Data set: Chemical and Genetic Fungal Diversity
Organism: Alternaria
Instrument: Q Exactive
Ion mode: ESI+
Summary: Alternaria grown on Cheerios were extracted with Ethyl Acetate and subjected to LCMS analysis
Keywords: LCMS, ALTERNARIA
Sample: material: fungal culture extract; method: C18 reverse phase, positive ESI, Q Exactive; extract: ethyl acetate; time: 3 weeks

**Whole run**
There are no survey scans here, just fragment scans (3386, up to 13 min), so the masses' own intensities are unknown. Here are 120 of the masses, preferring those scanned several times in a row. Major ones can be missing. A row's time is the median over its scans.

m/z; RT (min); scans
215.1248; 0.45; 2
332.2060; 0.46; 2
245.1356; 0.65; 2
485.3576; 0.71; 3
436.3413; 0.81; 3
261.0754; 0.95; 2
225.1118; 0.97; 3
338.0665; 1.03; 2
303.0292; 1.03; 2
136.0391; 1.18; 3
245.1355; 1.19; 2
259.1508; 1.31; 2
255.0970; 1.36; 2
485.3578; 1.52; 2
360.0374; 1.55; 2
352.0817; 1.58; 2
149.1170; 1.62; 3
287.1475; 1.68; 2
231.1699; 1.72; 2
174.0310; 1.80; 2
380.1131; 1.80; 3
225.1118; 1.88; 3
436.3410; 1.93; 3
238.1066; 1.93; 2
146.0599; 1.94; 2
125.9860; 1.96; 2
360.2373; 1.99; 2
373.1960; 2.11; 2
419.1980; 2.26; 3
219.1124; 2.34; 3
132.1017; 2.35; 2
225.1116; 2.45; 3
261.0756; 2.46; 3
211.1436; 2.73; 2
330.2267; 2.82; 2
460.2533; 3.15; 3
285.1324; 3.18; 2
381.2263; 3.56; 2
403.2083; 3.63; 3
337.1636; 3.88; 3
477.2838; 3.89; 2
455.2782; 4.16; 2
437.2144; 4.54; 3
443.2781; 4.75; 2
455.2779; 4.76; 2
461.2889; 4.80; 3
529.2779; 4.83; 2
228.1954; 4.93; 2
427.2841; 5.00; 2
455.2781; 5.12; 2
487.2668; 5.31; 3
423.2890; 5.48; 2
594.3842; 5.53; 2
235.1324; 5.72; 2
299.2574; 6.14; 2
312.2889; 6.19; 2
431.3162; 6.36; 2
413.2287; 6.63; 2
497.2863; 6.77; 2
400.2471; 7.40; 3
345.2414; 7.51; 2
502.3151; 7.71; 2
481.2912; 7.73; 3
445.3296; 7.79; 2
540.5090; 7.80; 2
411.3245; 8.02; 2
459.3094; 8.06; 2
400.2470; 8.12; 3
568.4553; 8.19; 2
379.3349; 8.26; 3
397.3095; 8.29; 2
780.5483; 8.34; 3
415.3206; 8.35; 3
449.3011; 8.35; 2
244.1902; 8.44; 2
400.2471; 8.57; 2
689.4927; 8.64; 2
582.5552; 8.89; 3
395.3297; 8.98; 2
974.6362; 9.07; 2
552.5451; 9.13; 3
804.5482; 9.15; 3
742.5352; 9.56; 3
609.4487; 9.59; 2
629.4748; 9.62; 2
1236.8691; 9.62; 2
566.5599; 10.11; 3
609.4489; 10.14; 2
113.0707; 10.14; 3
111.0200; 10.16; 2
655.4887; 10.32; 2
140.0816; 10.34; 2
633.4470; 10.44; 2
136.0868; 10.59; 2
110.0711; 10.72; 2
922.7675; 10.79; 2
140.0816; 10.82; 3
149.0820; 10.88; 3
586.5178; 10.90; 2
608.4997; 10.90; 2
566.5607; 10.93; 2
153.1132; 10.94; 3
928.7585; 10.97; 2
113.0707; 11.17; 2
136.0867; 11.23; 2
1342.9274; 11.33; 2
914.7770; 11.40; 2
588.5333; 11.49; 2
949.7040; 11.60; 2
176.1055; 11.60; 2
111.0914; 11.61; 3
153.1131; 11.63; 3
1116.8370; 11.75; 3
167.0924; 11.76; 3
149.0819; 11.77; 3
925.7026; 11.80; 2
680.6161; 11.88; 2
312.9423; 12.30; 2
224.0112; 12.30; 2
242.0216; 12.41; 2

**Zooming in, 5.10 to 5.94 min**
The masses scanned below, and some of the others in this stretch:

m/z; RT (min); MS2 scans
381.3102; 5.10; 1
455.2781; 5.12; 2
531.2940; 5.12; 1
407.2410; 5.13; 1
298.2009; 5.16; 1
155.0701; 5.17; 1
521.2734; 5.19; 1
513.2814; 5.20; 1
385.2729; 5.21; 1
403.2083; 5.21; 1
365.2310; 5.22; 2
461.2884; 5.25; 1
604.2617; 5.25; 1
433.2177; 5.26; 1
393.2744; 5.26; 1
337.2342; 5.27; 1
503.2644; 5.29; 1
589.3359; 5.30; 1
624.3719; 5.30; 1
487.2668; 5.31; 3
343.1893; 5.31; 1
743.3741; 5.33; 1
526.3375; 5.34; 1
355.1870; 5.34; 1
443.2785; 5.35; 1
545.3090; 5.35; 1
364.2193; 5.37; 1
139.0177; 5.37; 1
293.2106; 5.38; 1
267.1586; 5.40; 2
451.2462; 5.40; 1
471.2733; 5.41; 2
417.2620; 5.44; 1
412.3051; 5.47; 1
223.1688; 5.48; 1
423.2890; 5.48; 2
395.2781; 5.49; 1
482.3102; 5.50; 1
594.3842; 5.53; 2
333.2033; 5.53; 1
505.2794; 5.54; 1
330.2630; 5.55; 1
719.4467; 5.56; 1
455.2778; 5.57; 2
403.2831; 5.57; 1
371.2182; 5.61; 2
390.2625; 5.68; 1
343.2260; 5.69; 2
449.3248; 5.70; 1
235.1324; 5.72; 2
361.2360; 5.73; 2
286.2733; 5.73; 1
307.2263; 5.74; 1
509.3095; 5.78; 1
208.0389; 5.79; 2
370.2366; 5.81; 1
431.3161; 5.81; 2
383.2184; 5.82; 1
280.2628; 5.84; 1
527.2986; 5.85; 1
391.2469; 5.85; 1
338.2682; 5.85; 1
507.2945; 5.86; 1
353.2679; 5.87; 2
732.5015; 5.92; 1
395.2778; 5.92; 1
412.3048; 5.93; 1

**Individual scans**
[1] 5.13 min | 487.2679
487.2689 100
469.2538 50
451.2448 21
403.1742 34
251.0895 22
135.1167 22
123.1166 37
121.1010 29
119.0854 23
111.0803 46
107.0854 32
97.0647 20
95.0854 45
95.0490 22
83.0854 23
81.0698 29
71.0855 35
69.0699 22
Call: The ion is C28H39O7+. Confidence 0.97.
Annotated peaks:
- 69.0699 C5H9+
- 71.0855 C5H11+
- 81.0698 C6H9+
- 83.0854 C6H11+
- 95.0490 C6H7O+
- 95.0854 C7H11+
- 97.0647 C6H9O+
- 107.0854 C8H11+
- 111.0803 C7H11O+
- 119.0854 C9H11+
- 135.1167 C10H15+
- 403.1742 C22H27O7+
- 487.2689 precursor

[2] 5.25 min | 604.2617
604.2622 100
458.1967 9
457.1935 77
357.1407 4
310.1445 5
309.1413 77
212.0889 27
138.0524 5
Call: Ion C31H39N3NaO8+, likely [M+Na]+ of C31H39N3O8; structure open. Confidence 0.78.
Annotated peaks:
- 138.0524 C5H9NNaO2+
- 212.0889 C8H15NNaO4+
- 309.1413 C13H22N2NaO5+
- 357.1407 C17H22N2NaO5+
- 457.1935 C22H30N2NaO7+
- 604.2622 precursor

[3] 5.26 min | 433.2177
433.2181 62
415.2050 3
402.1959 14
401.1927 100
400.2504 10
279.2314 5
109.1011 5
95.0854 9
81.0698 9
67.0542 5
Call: Tentative composition C22H34NaO7+. Confidence 0.63.
Annotated peaks:
- 67.0542 C5H7+
- 81.0698 C6H9+
- 95.0854 C7H11+
- 109.1011 C8H13+
- 279.2314 C18H31O2+
- 401.1927 C21H30NaO6+
- 433.2181 precursor

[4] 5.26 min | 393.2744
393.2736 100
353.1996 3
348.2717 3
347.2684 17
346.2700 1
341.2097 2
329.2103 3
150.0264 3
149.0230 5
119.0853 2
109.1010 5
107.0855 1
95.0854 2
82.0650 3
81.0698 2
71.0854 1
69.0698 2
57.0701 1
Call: The ion is C25H38NaO2+. Another ion of the same compound would help confirm this.

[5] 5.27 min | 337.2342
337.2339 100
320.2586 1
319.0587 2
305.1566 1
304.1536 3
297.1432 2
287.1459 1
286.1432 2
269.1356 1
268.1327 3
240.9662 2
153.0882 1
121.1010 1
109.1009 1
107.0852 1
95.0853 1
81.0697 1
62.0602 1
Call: The ion is C18H34NaO4+. Another ion of the same compound would help confirm this.

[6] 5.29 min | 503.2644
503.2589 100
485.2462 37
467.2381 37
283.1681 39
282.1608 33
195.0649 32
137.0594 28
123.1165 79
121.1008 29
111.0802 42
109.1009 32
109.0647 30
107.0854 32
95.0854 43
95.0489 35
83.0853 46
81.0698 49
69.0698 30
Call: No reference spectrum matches. Ranked ion formulas (unconfirmed): C28H39O8+, score 0.16; C29H35N4O4+, score 0.12. By mass alone: 137.0594 C8H9O2+, 111.0802 C7H11O+, 109.1009 C8H13+, 109.0647 C7H9O+, 107.0854 C8H11+, 95.0854 C7H11+, 95.0489 C6H7O+, 83.0853 C6H11+, 81.0698 C6H9+, 69.0698 C5H9+.

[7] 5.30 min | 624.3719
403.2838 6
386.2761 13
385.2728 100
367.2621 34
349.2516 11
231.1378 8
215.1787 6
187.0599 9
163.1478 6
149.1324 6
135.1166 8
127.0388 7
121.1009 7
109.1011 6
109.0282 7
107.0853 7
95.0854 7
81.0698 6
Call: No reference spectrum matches. No confident formula. By mass alone: 163.1478 C12H19+, 149.1324 C11H17+, 135.1166 C10H15+, 127.0388 C6H7O3+, 109.1011 C8H13+, 109.0282 C6H5O2+, 107.0853 C8H11+, 95.0854 C7H11+, 81.0698 C6H9+.

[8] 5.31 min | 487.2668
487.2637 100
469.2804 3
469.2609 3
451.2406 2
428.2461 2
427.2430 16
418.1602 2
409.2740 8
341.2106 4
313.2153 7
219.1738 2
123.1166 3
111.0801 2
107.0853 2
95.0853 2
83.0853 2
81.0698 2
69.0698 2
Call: Tentative composition C26H40NaO7+. This scan alone may not settle the call.

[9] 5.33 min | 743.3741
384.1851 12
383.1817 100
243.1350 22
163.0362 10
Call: Tentative composition C42H56NaO10+. Confidence 0.87. Likely class: Naphthopyrans.
Annotated peaks:
- 163.0362 C7H8NaO3+
- 243.1350 C14H20NaO2+
- 383.1817 C21H28NaO5+

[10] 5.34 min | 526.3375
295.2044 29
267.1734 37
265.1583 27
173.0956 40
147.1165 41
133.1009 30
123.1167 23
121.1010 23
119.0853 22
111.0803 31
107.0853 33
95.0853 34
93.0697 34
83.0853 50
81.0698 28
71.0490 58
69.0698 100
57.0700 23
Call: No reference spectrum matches. Ranked ion formulas (unconfirmed): C28H48NO8+, score 0.09. By mass alone: 147.1165 C11H15+, 119.0853 C9H11+, 111.0803 C7H11O+, 107.0853 C8H11+, 95.0853 C7H11+, 93.0697 C7H9+, 83.0853 C6H11+, 81.0698 C6H9+, 71.0490 C4H7O+, 69.0698 C5H9+, 57.0700 C4H9+.

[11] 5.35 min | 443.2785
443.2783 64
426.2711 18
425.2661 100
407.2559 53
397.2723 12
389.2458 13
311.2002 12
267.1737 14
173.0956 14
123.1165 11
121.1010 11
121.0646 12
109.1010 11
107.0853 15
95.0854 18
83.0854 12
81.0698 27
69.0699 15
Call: The ion is C27H39O5+. Confidence 1.00.
Annotated peaks:
- 69.0699 C5H9+
- 81.0698 C6H9+
- 83.0854 C6H11+
- 95.0854 C7H11+
- 107.0853 C8H11+
- 109.1010 C8H13+
- 121.0646 C8H9O+
- 173.0956 C12H13O+
- 267.1737 C19H23O+
- 311.2002 C21H27O2+
- 389.2458 C27H33O2+
- 397.2723 C26H37O3+
- 407.2559 C27H35O3+
- 443.2783 precursor

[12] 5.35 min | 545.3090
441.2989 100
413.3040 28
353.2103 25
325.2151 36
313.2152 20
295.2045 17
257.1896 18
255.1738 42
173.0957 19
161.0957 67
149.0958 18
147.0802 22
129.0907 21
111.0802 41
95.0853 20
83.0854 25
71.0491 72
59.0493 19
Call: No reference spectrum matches. Ranked ion formulas (unconfirmed): C31H45O8+, score 0.80. Under C31H45O8+: peaks explained: 441.2989 C28H41O4+, 413.3040 C27H41O3+, 353.2103 C23H29O3+, 325.2151 C22H29O2+, 313.2152 C21H29O2+, 295.2045 C21H27O+, 257.1896 C18H25O+, 255.1738 C18H23O+, 173.0957 C12H13O+, 161.0957 C11H13O+, 149.0958 C10H13O+, 147.0802 C10H11O+, 129.0907 C7H13O2+, 111.0802 C7H11O+, 95.0853 C7H11+, 83.0854 C6H11+, 71.0491 C4H7O+, 59.0493 C3H7O+.

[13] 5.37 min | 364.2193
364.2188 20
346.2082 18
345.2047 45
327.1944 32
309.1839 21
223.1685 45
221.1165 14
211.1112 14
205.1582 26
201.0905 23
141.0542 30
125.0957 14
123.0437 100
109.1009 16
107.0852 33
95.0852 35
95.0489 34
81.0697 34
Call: Tentative composition C21H31O5+. What was isolated is the M+1 isotope of that ion. Confidence 0.75.

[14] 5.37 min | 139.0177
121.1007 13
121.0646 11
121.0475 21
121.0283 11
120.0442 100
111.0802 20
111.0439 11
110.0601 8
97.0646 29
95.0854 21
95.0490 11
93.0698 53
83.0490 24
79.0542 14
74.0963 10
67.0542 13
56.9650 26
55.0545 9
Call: Reads as calcium adduct ion (CaC4H7N2O+). This scan alone may not settle the call. Confidence 0.77.

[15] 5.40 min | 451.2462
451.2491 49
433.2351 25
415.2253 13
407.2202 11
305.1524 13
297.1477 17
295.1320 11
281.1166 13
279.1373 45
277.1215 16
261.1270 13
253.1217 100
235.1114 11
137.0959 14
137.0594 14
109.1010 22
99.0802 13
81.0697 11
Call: The ion is C28H35O5+. Confidence 0.98.
Annotated peaks:
- 81.0697 C6H9+
- 99.0802 C6H11O+
- 109.1010 C8H13+
- 137.0594 C8H9O2+
- 137.0959 C9H13O+
- 235.1114 C17H15O+
- 253.1217 C17H17O2+
- 261.1270 C19H17O+
- 277.1215 C19H17O2+
- 279.1373 C19H19O2+
- 281.1166 C18H17O3+
- 295.1320 C19H19O3+
- 297.1477 C19H21O3+
- 305.1524 C21H21O2+
- 407.2202 C26H31O4+
- 415.2253 C28H31O3+
- 433.2351 C28H33O4+
- 451.2491 precursor

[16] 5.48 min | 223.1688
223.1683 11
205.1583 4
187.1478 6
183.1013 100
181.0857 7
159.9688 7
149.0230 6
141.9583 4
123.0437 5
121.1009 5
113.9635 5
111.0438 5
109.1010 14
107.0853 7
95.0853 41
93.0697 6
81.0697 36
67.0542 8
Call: The ion is C14H23O2+.

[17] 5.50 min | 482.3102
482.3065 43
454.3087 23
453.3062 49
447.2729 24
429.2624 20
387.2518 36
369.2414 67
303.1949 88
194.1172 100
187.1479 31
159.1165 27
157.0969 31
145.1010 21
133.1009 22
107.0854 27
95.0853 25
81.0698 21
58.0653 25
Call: The ion is C26H44NO7+. Confidence 1.00.
Annotated peaks:
- 81.0698 C6H9+
- 95.0853 C7H11+
- 107.0854 C8H11+
- 145.1010 C11H13+
- 159.1165 C12H15+
- 187.1479 C14H19+
- 194.1172 C11H16NO2+
- 303.1949 C19H27O3+
- 369.2414 C24H33O3+
- 387.2518 C24H35O4+
- 429.2624 C26H37O5+
- 447.2729 C26H39O6+
- 453.3062 C25H43NO6+•
- 482.3065 precursor

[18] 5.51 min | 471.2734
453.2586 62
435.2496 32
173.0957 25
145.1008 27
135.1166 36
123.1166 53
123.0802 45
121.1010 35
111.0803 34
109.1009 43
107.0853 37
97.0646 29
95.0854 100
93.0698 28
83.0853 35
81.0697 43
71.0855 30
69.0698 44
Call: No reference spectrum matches. No confident formula. By mass alone: 145.1008 C11H13+, 135.1166 C10H15+, 123.0802 C8H11O+, 111.0803 C7H11O+, 109.1009 C8H13+, 107.0853 C8H11+, 97.0646 C6H9O+, 95.0854 C7H11+, 93.0698 C7H9+, 83.0853 C6H11+, 81.0697 C6H9+, 71.0855 C5H11+, 69.0698 C5H9+.

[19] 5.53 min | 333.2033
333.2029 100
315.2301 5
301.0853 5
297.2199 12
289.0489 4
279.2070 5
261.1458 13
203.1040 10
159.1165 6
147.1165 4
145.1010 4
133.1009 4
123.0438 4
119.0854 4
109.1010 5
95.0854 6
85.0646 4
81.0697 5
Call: The ion is C18H30NaO4+. Another ion of the same compound would help confirm this. Confidence 0.96.
Annotated peaks:
- 81.0697 C6H9+
- 85.0646 C5H9O+
- 95.0854 C7H11+
- 109.1010 C8H13+
- 119.0854 C9H11+
- 123.0438 C7H7O2+
- 145.1010 C11H13+
- 147.1165 C11H15+
- 159.1165 C12H15+
- 203.1040 C11H16NaO2+
- 261.1458 C14H22NaO3+
- 333.2029 precursor

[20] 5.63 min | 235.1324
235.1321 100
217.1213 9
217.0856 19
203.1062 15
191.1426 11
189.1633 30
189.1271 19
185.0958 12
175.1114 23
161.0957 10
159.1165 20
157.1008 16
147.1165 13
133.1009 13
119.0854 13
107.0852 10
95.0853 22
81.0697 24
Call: Tentative composition C14H19O3+. Confidence 0.78.
Annotated peaks:
- 81.0697 C6H9+
- 95.0853 C7H11+
- 107.0852 C8H11+
- 119.0854 C9H11+
- 147.1165 C11H15+
- 157.1008 C12H13+
- 159.1165 C12H15+
- 161.0957 C11H13O+
- 175.1114 C12H15O+
- 185.0958 C13H13O+
- 189.1271 C13H17O+
- 191.1426 C13H19O+
- 203.1062 C13H15O2+
- 217.1213 C14H17O2+
- 235.1321 precursor

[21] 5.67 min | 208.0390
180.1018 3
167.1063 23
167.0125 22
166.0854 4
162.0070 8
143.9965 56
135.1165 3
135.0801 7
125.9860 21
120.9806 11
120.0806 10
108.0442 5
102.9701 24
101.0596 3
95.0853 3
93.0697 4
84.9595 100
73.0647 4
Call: Reads as calcium adduct ion (CaC7H10N3O2+). This scan alone may not settle the call. Confidence 0.79.

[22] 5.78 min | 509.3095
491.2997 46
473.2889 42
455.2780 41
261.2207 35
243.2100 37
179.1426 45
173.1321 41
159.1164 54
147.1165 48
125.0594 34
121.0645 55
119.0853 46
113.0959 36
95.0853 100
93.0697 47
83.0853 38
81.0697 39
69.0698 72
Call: The ion is C28H45O8+. Confidence 1.00.
Annotated peaks:
- 69.0698 C5H9+
- 81.0697 C6H9+
- 83.0853 C6H11+
- 93.0697 C7H9+
- 95.0853 C7H11+
- 113.0959 C7H13O+
- 119.0853 C9H11+
- 121.0645 C8H9O+
- 125.0594 C7H9O2+
- 147.1165 C11H15+
- 159.1164 C12H15+
- 173.1321 C13H17+
- 179.1426 C12H19O+
- 243.2100 C18H27+
- 261.2207 C18H29O+
- 455.2780 C28H39O5+
- 473.2889 C28H41O6+
- 491.2997 C28H43O7+

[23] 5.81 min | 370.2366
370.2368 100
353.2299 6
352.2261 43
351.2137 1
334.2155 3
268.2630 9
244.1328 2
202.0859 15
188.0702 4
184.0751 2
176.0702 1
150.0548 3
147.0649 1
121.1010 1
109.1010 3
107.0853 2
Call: The ion is C23H32NO3+. Confidence 0.99.
Annotated peaks:
- 109.1010 C8H13+
- 150.0548 C8H8NO2+
- 188.0702 C11H10NO2+
- 202.0859 C12H12NO2+
- 244.1328 C15H18NO2+
- 334.2155 C23H28NO+
- 352.2261 C23H30NO2+
- 370.2368 precursor

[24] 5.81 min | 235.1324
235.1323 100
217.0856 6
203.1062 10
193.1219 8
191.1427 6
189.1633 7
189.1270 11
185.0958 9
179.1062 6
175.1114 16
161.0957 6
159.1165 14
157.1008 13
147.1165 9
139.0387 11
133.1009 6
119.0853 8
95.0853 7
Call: The ion is C14H19O3+. Confidence 1.00. Likely class: Pyrans.
Annotated peaks:
- 95.0853 C7H11+
- 119.0853 C9H11+
- 139.0387 C7H7O3+
- 147.1165 C11H15+
- 157.1008 C12H13+
- 159.1165 C12H15+
- 161.0957 C11H13O+
- 175.1114 C12H15O+
- 179.1062 C11H15O2+
- 185.0958 C13H13O+
- 189.1270 C13H17O+
- 191.1427 C13H19O+
- 193.1219 C12H17O2+
- 203.1062 C13H15O2+
- 235.1323 precursor

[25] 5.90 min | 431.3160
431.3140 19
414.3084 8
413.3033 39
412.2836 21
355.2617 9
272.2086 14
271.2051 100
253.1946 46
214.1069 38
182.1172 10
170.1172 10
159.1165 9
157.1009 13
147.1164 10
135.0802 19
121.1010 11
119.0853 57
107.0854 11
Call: Ion C27H43O4+, likely [M+H]+ of C27H42O4; structure open. Confidence 0.96. Likely class: Steroids and steroid derivatives.
Annotated peaks:
- 107.0854 C8H11+
- 119.0853 C9H11+
- 135.0802 C9H11O+
- 147.1164 C11H15+
- 157.1009 C12H13+
- 159.1165 C12H15+
- 253.1946 C19H25+
- 271.2051 C19H27O+
- 355.2617 C24H35O2+
- 413.3033 C27H41O3+
- 431.3140 precursor

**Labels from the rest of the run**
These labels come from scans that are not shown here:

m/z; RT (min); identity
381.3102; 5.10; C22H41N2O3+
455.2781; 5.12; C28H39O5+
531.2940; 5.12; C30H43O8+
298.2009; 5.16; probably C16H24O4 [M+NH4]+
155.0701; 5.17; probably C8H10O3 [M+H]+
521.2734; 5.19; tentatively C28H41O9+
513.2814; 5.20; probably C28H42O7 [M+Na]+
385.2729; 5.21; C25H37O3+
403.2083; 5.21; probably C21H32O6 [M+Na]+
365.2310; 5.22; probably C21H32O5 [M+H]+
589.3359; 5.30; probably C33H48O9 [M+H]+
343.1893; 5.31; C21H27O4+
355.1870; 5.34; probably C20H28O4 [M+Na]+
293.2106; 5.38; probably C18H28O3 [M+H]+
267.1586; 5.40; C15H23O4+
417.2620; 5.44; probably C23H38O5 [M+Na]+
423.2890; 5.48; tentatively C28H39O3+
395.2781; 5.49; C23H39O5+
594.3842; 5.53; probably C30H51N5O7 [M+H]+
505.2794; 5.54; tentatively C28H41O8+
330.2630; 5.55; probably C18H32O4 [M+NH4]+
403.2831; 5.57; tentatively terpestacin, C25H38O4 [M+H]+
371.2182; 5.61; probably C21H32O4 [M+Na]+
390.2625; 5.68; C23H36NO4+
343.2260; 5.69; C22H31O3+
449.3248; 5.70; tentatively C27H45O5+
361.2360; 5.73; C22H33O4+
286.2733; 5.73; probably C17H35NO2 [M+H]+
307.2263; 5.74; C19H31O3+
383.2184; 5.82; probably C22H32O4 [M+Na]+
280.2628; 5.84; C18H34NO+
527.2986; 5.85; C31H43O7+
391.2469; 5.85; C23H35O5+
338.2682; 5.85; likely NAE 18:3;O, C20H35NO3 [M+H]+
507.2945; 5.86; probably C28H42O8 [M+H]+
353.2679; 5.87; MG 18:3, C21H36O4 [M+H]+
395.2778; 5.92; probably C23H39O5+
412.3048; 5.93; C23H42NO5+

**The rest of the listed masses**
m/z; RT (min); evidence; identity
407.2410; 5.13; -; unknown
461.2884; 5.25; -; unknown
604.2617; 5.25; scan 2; probably C31H39N3O8 [M+Na]+
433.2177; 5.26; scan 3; tentatively C22H34NaO7+
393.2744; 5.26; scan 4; probably C25H38NaO2+
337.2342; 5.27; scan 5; probably C18H34NaO4+
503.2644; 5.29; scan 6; unknown
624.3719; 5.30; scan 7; unknown
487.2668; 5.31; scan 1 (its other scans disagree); C28H39O7+
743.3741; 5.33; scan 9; tentatively C42H56NaO10+
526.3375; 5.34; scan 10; unknown
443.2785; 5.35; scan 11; C27H39O5+
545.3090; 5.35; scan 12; unknown
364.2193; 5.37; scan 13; perhaps an isotope peak of C21H31O5+
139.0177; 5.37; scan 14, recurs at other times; probably a calcium adduct ion (perhaps background, or a peak's tail)
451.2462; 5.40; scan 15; C28H35O5+
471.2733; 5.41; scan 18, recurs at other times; unknown (perhaps background, or a peak's tail)
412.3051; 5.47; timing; probably [M+NH4]+ of the molecule that gives 417.2620 (C23H38O5)
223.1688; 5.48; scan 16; probably C14H23O2+
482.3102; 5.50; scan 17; C26H44NO7+
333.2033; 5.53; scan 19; probably C18H30NaO4+
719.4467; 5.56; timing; probably [2M+Na]+ of the molecule that gives 371.2182 (C21H32O4)
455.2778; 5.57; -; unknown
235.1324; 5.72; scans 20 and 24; tentatively C14H19O3+
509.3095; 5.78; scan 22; C28H45O8+
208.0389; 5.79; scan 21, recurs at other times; probably a calcium adduct ion (perhaps background, or a peak's tail)
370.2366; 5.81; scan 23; C23H32NO3+
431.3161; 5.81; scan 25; probably C27H42O4 [M+H]+
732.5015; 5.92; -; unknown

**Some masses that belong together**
- At 5.44 min, 2 masses probably come from one molecule, C23H38O5: 417.2620 [M+Na]+ and 412.3051 [M+NH4]+.
- At 5.61 min, 2 masses probably come from one molecule, C21H32O4: 371.2182 [M+Na]+ and 719.4467 [2M+Na]+.